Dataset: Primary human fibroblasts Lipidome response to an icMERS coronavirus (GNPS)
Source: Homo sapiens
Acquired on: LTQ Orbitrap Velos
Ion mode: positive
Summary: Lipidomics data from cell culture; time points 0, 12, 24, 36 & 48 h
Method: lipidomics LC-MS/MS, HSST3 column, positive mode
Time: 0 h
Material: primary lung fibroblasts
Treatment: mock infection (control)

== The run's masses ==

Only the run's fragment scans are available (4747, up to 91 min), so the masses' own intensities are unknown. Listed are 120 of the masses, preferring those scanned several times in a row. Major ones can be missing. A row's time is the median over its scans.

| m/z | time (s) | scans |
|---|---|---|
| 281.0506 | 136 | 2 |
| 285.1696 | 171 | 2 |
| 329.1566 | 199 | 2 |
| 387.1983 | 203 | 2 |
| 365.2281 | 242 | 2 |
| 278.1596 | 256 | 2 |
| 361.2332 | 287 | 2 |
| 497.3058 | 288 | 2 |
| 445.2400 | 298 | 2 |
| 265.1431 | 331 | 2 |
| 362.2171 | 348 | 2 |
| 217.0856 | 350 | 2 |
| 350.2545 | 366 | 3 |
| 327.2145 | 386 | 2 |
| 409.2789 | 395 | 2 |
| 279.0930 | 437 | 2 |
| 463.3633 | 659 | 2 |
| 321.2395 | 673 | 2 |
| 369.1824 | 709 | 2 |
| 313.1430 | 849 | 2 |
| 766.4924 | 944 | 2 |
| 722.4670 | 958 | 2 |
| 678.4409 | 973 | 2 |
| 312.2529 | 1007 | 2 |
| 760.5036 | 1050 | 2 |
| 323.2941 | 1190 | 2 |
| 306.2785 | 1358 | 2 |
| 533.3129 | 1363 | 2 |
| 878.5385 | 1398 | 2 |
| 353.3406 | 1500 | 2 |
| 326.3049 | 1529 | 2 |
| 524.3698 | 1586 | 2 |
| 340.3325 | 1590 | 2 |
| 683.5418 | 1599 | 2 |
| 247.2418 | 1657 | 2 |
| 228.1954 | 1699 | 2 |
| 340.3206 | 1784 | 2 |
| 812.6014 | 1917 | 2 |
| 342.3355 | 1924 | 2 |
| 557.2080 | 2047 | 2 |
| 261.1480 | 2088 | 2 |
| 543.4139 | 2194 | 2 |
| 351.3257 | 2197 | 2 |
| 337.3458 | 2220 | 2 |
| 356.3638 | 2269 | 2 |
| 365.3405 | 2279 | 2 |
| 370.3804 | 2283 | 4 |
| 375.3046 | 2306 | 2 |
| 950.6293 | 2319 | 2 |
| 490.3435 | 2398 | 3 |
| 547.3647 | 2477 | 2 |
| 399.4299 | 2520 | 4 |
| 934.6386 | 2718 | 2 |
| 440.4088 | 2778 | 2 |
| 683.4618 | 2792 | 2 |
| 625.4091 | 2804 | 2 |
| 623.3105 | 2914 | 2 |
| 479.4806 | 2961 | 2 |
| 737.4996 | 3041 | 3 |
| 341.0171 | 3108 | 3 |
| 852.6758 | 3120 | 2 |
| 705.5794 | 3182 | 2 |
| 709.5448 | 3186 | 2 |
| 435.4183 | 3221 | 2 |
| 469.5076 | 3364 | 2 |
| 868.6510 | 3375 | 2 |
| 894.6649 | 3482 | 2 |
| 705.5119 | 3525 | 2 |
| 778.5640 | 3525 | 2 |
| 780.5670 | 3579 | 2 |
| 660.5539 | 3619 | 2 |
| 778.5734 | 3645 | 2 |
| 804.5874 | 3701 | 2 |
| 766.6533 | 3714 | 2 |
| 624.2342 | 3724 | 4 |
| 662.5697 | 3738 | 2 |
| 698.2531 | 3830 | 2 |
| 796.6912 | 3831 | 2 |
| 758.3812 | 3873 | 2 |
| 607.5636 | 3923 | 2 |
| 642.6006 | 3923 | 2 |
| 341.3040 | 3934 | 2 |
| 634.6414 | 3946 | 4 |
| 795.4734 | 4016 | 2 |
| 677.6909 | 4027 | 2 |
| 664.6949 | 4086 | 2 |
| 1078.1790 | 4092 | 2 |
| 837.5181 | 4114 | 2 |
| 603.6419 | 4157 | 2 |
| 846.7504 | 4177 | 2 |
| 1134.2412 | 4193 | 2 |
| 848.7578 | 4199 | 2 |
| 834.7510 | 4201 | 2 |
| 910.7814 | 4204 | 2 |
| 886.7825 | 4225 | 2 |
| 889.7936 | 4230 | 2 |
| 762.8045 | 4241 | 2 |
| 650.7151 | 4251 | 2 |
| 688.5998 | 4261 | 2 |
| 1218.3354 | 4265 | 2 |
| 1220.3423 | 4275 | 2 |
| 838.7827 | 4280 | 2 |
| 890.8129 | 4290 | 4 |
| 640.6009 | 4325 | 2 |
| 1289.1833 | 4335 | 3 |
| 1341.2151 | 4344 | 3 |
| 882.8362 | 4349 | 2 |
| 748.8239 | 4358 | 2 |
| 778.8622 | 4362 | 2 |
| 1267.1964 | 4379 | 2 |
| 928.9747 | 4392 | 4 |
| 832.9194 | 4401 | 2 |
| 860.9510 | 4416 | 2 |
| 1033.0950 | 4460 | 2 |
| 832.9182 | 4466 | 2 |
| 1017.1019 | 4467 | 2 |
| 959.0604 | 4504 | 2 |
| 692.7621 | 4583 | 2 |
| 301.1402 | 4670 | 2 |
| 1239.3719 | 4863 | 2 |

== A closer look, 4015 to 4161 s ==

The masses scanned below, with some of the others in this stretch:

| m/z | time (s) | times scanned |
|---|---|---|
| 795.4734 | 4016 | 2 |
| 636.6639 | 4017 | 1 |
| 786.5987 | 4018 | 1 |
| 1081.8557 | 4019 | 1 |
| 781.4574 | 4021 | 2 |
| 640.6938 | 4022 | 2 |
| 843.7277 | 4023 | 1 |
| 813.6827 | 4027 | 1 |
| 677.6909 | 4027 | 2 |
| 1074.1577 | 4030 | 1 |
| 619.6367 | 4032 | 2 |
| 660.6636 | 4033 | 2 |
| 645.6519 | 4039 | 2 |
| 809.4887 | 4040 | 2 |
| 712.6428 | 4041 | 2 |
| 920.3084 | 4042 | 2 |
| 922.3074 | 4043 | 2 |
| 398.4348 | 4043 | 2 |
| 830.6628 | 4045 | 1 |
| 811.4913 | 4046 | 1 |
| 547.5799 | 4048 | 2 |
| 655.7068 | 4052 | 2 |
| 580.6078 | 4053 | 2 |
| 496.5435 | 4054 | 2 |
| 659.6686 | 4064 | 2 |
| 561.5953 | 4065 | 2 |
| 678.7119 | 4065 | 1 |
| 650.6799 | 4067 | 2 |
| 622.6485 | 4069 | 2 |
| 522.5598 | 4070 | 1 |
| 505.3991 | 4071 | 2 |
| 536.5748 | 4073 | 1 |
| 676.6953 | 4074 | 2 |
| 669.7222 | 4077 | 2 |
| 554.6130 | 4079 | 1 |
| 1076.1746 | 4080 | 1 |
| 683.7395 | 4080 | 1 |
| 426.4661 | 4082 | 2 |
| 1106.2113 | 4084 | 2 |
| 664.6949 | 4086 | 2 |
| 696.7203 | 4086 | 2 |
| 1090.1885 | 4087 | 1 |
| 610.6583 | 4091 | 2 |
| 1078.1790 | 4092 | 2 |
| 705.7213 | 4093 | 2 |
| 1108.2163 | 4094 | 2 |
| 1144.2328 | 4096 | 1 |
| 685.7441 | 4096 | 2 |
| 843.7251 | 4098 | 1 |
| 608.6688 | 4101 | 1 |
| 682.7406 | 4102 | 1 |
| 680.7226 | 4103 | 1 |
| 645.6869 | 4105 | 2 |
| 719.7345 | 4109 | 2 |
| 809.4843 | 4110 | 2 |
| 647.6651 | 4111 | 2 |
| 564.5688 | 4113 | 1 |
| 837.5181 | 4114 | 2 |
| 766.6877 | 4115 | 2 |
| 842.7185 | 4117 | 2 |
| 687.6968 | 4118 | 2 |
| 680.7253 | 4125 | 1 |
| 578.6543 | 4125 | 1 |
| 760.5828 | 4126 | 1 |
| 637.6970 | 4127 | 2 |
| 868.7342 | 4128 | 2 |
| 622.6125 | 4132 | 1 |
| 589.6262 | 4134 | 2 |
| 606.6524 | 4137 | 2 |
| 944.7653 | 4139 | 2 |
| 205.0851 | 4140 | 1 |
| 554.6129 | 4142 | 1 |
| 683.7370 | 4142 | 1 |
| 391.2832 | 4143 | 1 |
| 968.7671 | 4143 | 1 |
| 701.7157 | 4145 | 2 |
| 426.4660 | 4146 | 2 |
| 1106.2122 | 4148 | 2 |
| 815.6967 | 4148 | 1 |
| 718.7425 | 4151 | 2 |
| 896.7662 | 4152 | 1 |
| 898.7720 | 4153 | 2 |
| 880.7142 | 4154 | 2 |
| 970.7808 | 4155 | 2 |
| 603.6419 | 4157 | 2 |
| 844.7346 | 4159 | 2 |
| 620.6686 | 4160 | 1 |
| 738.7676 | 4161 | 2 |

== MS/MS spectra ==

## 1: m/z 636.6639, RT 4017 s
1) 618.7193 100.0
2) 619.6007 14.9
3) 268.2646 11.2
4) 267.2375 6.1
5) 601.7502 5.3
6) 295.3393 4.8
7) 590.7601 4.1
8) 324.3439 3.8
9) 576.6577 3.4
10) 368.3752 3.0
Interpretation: Tentative composition C42H86NO2+.

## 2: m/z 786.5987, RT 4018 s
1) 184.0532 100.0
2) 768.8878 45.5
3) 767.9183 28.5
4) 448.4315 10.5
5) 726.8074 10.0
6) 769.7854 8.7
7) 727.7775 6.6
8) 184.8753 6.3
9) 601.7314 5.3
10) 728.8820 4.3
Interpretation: Tentative composition C44H85NO8P+.

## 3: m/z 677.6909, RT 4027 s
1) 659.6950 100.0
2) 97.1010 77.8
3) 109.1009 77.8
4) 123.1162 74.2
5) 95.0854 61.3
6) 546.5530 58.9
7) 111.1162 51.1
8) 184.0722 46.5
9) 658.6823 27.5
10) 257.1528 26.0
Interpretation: Small ions: 123.1162 C9H15+, 111.1162 C8H15+, 109.1009 C8H13+, 97.1010 C7H13+, 95.0854 C7H11+.

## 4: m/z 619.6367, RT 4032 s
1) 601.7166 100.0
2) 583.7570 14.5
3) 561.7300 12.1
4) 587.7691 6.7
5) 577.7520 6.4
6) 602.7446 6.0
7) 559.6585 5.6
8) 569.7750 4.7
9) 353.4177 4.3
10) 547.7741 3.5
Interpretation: The ion is C42H83O2+. This scan alone may not settle the call.

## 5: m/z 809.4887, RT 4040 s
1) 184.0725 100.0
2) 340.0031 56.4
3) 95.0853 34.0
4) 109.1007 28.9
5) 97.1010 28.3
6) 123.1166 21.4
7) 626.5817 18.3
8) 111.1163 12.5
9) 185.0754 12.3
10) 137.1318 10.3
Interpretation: Small ions: 137.1318 C10H17+, 123.1166 C9H15+, 111.1163 C8H15+, 109.1007 C8H13+, 97.1010 C7H13+, 95.0853 C7H11+.

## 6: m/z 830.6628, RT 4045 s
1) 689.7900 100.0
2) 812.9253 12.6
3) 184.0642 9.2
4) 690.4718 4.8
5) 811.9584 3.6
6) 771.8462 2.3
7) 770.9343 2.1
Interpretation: Tentative composition C47H93NO8P+. Much of the strong signal is not assigned to this ion.

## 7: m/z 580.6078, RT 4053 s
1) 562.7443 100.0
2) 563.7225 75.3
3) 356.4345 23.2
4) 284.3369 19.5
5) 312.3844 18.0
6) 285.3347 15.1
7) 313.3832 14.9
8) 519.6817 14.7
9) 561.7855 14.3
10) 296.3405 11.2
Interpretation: Reads as inorganic or metal-containing ion. This scan alone may not settle the call. Confidence 0.75.

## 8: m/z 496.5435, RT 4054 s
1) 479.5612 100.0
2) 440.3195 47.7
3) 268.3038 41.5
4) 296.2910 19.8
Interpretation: Tentative composition C33H70NO+.

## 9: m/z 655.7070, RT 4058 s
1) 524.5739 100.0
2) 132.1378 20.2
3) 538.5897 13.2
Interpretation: Reads as inorganic or metal-containing ion. Confidence 0.80.

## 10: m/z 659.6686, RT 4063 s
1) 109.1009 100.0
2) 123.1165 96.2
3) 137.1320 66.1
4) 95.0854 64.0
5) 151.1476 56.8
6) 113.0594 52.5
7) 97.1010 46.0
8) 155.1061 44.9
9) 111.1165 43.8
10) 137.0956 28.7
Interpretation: Precursor ion composition C45H87O2+; no structure assigned.
Fragment ions:
- 155.1061 C9H15O2+
- 151.1476 C11H19+
- 137.1320 C10H17+
- 137.0956 C9H13O+
- 123.1165 C9H15+
- 113.0594 C6H9O2+
- 111.1165 C8H15+
- 109.1009 C8H13+
- 97.1010 C7H13+
- 95.0854 C7H11+

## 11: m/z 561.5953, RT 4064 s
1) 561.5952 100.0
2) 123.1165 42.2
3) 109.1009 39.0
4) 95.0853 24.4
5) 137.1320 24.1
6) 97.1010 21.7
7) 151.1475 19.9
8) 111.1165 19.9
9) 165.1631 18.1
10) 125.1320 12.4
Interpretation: Tentative composition C39H77O+. Confidence 0.57.
Ranked candidates for C39H76O [M+H]+:
- nonatriacont-30-en-2-one, CCCCCCCCC=CCCCCCCCCCCCCCCCCCCCCCCCCCCCC(C)=O: 0.35
- not listed: 0.65
Fragment ions:
- 561.5952 precursor
- 165.1631 C12H21+
- 151.1475 C11H19+
- 137.1320 C10H17+
- 125.1320 C9H17+
- 123.1165 C9H15+
- 111.1165 C8H15+
- 109.1009 C8H13+
- 97.1010 C7H13+
- 95.0853 C7H11+

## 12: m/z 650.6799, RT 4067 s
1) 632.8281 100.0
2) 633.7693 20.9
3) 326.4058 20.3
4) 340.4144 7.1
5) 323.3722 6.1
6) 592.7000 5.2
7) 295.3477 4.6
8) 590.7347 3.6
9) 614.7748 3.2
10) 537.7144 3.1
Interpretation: Tentative composition C43H88NO2+. This scan alone may not settle the call.

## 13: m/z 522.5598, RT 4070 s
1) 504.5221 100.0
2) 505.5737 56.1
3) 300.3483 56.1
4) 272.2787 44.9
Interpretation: Tentative composition C35H72NO+.

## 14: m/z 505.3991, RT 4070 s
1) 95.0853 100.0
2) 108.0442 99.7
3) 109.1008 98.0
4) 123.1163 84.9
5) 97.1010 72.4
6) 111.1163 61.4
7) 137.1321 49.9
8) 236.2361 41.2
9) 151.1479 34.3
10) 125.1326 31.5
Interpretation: Small ions: 151.1479 C11H19+, 137.1321 C10H17+, 125.1326 C9H17+, 123.1163 C9H15+, 111.1163 C8H15+, 109.1008 C8H13+, 97.1010 C7H13+, 95.0853 C7H11+. Ranked ion formulas (unconfirmed): C30H53N2O4+ 0.48.

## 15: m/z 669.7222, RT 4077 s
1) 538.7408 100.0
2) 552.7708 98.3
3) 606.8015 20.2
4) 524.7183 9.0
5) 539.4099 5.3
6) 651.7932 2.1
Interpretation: Reads as inorganic or metal-containing ion. This scan alone may not settle the call. Confidence 0.78.

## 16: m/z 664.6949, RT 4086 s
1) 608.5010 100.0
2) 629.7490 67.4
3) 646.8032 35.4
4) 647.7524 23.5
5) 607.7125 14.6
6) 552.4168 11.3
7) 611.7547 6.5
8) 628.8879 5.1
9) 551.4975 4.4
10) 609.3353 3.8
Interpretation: Tentative composition C44H90NO2+. This scan alone may not settle the call. Much of the strong signal is not assigned to this ion.

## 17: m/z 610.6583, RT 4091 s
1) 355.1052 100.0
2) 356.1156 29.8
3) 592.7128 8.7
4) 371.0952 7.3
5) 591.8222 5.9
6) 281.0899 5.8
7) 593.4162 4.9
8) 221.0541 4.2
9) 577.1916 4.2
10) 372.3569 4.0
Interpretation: Reads as siloxane background ion. This scan alone may not settle the call. Confidence 0.93.

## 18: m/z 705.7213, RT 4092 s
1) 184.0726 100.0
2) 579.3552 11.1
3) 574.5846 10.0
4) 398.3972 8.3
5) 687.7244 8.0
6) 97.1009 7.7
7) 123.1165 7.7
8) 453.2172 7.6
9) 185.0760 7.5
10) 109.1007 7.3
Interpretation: Small ions: 123.1165 C9H15+, 109.1007 C8H13+, 97.1009 C7H13+.

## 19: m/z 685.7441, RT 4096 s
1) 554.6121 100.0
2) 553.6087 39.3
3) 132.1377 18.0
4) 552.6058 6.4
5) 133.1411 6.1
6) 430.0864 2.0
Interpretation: Reads as inorganic or metal-containing ion. This scan alone may not settle the call. Confidence 0.76.

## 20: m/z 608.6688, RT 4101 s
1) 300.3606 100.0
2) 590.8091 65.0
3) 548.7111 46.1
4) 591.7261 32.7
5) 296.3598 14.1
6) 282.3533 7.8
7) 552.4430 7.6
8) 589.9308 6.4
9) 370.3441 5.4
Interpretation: Tentative composition C41H86NO+.

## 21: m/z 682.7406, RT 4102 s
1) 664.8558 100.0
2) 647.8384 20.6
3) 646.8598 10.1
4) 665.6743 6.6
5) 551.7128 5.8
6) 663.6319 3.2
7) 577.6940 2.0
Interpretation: Reads as inorganic or metal-containing ion. This scan alone may not settle the call. Confidence 0.76.

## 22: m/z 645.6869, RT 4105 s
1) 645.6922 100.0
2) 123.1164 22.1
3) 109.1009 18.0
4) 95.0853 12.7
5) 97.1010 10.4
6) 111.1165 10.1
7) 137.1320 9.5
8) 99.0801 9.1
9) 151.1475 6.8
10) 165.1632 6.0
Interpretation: Tentative composition C45H89O+. Confidence 0.56.
Fragment ions:
- 645.6922 precursor
- 165.1632 C12H21+
- 151.1475 C11H19+
- 137.1320 C10H17+
- 123.1164 C9H15+
- 111.1165 C8H15+
- 109.1009 C8H13+
- 99.0801 C6H11O+
- 97.1010 C7H13+
- 95.0853 C7H11+

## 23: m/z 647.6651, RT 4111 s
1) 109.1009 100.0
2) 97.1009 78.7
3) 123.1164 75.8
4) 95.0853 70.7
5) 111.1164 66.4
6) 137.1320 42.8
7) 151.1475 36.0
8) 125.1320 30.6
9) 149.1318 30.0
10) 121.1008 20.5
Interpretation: Likely formula C44H86O2 ([M+H]+, ion C44H87O2+). Confidence 0.79.
Fragment ions:
- 151.1475 C11H19+
- 149.1318 C11H17+
- 137.1320 C10H17+
- 125.1320 C9H17+
- 123.1164 C9H15+
- 121.1008 C9H13+
- 111.1164 C8H15+
- 109.1009 C8H13+
- 97.1009 C7H13+
- 95.0853 C7H11+

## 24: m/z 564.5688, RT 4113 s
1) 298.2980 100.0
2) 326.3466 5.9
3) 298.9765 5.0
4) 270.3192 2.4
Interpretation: Tentative composition C37H74NO2+. This scan alone may not settle the call. Much of the strong signal is not assigned to this ion.

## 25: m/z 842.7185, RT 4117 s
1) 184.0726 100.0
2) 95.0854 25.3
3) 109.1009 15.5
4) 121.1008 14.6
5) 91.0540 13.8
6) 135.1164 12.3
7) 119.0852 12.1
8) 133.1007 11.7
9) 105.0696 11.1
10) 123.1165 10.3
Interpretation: Small ions: 135.1164 C10H15+, 133.1007 C10H13+, 123.1165 C9H15+, 121.1008 C9H13+, 119.0852 C9H11+, 109.1009 C8H13+, 105.0696 C8H9+, 95.0854 C7H11+, 91.0540 C7H7+.

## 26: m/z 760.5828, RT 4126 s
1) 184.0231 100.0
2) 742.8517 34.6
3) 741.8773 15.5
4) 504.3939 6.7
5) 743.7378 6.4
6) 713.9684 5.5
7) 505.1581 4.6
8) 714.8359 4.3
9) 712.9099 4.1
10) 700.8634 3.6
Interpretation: A weak lead: PC 34:1, C42H82NO8P, [M+H]+. Confidence 0.66.
Fragment ions:
- 184.0231 C7H6NO5+

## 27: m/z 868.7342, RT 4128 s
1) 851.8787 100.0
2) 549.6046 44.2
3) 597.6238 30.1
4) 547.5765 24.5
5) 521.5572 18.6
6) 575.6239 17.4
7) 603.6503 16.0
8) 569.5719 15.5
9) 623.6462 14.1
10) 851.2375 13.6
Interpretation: Tentative composition C55H98NO6+.

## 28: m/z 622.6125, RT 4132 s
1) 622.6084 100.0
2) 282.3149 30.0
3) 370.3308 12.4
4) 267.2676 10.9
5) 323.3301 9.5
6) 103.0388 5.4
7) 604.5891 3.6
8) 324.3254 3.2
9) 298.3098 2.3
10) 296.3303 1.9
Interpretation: Ranked ion formulas (unconfirmed): C40H80NO3+ 0.58. If C40H80NO3+: fragments: 370.3308 C22H44NO3+, 324.3254 C21H42NO+, 323.3301 C22H43O+, 298.3098 C19H40NO+, 296.3303 C20H42N+, 282.3149 C19H40N+, 267.2676 C18H35O+, 103.0388 C4H7O3+.

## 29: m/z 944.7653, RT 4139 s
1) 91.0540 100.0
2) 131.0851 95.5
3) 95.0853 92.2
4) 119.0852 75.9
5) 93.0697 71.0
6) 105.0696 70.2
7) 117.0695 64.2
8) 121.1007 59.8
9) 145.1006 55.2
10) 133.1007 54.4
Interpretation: Likely formula C61H98O6 ([M+NH4]+, ion C61H102NO6+). Confidence 0.96. Likely class: Glycerolipids.
Fragment ions:
- 145.1006 C11H13+
- 133.1007 C10H13+
- 131.0851 C10H11+
- 121.1007 C9H13+
- 119.0852 C9H11+
- 117.0695 C9H9+
- 105.0696 C8H9+
- 95.0853 C7H11+
- 93.0697 C7H9+
- 91.0540 C7H7+

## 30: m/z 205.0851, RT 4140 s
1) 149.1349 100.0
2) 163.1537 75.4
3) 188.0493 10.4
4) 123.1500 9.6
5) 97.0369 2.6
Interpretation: Tentative composition C12H13O3+. Much of the strong signal is not assigned to this ion.

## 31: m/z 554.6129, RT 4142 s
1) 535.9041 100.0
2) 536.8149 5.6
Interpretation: Reads as inorganic or metal-containing ion. Confidence 0.80.

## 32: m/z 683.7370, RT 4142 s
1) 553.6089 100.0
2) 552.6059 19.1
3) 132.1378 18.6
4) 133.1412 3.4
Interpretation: Reads as inorganic or metal-containing ion. This scan alone may not settle the call. Confidence 0.70.

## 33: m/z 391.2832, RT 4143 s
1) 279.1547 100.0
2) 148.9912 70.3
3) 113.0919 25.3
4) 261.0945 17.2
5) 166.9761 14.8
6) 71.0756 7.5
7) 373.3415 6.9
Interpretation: Tentative composition C24H39O4+. This scan alone may not settle the call. Much of the strong signal is not assigned to this ion.

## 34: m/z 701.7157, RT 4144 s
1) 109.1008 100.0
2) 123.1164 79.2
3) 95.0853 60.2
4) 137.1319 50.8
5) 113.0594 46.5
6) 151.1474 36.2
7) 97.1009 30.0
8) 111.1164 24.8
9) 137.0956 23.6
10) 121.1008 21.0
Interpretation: Ranked ion formulas (unconfirmed): C48H93O2+ 0.75. If C48H93O2+: assigned ions: 151.1474 C11H19+, 137.1319 C10H17+, 137.0956 C9H13O+, 123.1164 C9H15+, 121.1008 C9H13+, 113.0594 C6H9O2+, 111.1164 C8H15+, 109.1008 C8H13+, 97.1009 C7H13+, 95.0853 C7H11+.

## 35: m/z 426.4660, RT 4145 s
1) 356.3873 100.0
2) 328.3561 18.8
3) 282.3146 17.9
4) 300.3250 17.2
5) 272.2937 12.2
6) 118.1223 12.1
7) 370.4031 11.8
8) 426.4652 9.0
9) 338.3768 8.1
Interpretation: The ion is C28H60NO+. Confidence 0.97.
Fragment ions:
- 426.4652 precursor
- 370.4031 C24H52NO+
- 356.3873 C23H50NO+
- 338.3768 C23H48N+
- 328.3561 C21H46NO+
- 300.3250 C19H42NO+
- 282.3146 C19H40N+
- 272.2937 C17H38NO+
- 118.1223 C6H16NO+

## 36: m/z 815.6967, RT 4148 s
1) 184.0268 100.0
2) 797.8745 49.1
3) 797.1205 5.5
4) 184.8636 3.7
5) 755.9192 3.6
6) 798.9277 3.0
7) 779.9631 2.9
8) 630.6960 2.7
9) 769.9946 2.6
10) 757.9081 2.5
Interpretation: Tentative composition C47H96N2O6P+.

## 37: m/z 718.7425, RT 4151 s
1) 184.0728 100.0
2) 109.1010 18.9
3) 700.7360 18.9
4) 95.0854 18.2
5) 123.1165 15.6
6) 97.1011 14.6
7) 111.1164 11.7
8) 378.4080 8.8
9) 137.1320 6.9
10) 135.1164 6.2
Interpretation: Small ions: 137.1320 C10H17+, 135.1164 C10H15+, 123.1165 C9H15+, 111.1164 C8H15+, 109.1010 C8H13+, 97.1011 C7H13+, 95.0854 C7H11+.

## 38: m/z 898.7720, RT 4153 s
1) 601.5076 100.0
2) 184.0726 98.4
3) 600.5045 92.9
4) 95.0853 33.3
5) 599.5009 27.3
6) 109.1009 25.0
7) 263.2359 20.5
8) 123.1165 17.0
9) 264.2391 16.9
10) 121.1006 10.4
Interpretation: Small ions: 123.1165 C9H15+, 121.1006 C9H13+, 109.1009 C8H13+, 95.0853 C7H11+.

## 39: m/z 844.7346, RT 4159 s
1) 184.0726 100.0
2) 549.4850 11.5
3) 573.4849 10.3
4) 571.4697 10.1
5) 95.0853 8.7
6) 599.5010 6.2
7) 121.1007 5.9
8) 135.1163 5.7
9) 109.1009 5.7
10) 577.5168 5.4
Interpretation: [M+NH4]+ of TG 50:4, C53H94O6; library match, given at the level the spectrum supports. Compound class: triacylglycerol.
Fragment ions:
- 599.5010 C39H67O4+
- 573.4849 C37H65O4+
- 571.4697 C37H63O4+
- 549.4850 C35H65O4+
- 135.1163 C10H15+
- 121.1007 C9H13+
- 109.1009 C8H13+
- 95.0853 C7H11+

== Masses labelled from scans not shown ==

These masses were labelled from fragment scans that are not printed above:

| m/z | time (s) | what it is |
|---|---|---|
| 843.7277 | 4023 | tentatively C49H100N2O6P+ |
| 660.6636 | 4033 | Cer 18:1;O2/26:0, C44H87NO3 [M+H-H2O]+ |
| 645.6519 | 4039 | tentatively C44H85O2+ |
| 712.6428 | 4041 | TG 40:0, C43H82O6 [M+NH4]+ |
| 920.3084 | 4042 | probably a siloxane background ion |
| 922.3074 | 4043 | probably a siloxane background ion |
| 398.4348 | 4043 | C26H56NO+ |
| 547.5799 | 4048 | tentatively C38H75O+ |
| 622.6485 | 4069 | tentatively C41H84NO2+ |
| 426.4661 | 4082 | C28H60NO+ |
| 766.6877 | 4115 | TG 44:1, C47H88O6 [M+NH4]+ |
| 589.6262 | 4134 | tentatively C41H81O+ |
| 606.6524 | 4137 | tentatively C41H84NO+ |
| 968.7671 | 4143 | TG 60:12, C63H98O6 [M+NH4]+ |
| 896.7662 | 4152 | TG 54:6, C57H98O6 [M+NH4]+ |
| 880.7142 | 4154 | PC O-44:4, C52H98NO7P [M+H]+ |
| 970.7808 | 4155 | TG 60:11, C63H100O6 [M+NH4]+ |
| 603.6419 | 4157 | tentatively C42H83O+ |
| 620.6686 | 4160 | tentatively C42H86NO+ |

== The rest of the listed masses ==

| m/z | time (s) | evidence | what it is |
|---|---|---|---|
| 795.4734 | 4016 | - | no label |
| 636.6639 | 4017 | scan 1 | tentatively C42H86NO2+ |
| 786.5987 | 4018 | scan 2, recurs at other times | tentatively C44H85NO8P+ (perhaps background, or a peak's tail) |
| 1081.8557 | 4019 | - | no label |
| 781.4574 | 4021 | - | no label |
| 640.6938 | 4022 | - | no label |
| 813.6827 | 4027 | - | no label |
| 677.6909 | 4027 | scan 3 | no label |
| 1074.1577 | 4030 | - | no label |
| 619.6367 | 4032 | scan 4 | probably C42H83O2+ |
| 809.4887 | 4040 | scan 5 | no label |
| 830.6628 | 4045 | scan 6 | tentatively C47H93NO8P+ (the spectrum may be mixed) |
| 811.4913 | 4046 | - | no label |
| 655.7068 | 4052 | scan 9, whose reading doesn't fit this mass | no label |
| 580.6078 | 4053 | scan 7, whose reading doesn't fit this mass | no label |
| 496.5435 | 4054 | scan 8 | tentatively C33H70NO+ |
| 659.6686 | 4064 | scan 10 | C45H87O2+ |
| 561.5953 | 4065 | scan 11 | tentatively C39H77O+ |
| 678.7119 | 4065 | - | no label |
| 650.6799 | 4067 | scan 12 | tentatively C43H88NO2+ |
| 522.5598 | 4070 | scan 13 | tentatively C35H72NO+ |
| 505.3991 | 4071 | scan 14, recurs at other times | no label (perhaps background, or a peak's tail) |
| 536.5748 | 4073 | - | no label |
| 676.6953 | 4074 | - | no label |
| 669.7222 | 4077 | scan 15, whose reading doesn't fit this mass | no label |
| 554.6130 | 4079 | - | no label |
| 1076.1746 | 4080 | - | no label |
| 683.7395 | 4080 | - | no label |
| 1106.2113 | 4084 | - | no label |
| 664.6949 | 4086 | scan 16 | tentatively C44H90NO2+ (the spectrum may be mixed) |
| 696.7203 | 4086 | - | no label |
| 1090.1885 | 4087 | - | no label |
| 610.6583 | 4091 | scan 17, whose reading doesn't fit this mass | no label |
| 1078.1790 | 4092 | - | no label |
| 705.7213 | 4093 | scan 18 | no label |
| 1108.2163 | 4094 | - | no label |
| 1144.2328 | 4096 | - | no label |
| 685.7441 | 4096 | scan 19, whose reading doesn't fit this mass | no label |
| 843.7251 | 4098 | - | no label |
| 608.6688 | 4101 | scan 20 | tentatively C41H86NO+ |
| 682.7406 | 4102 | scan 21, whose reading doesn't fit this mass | no label |
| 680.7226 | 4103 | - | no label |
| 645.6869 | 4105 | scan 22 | tentatively C45H89O+ |
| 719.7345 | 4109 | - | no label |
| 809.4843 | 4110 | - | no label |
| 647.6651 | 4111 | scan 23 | probably C44H86O2 [M+H]+ |
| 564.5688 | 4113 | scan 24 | tentatively C37H74NO2+ (the spectrum may be mixed) |
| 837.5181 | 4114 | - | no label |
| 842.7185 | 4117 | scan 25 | no label |
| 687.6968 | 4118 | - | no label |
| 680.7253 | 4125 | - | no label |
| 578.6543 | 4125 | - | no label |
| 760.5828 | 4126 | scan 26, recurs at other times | tentatively PC 34:1, C42H82NO8P [M+H]+ (perhaps background, or a peak's tail) |
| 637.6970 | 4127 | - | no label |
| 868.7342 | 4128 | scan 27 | tentatively C55H98NO6+ |
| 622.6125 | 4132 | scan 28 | no label |
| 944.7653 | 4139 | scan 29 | probably C61H98O6 [M+NH4]+ |
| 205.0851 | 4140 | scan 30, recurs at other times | tentatively C12H13O3+ (the spectrum may be mixed) (perhaps background, or a peak's tail) |
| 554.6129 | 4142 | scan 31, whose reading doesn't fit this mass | no label |
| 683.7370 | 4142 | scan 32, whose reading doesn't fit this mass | no label |
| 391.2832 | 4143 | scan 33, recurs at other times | tentatively C24H39O4+ (the spectrum may be mixed) (perhaps background, or a peak's tail) |
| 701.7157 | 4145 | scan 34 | no label |
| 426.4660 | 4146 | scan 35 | C28H60NO+ |
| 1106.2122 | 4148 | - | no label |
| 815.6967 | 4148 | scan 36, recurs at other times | tentatively C47H96N2O6P+ (perhaps background, or a peak's tail) |
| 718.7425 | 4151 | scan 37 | no label |
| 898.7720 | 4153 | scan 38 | no label |
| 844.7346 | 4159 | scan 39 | putatively TG 50:4, C53H94O6 [M+NH4]+ |
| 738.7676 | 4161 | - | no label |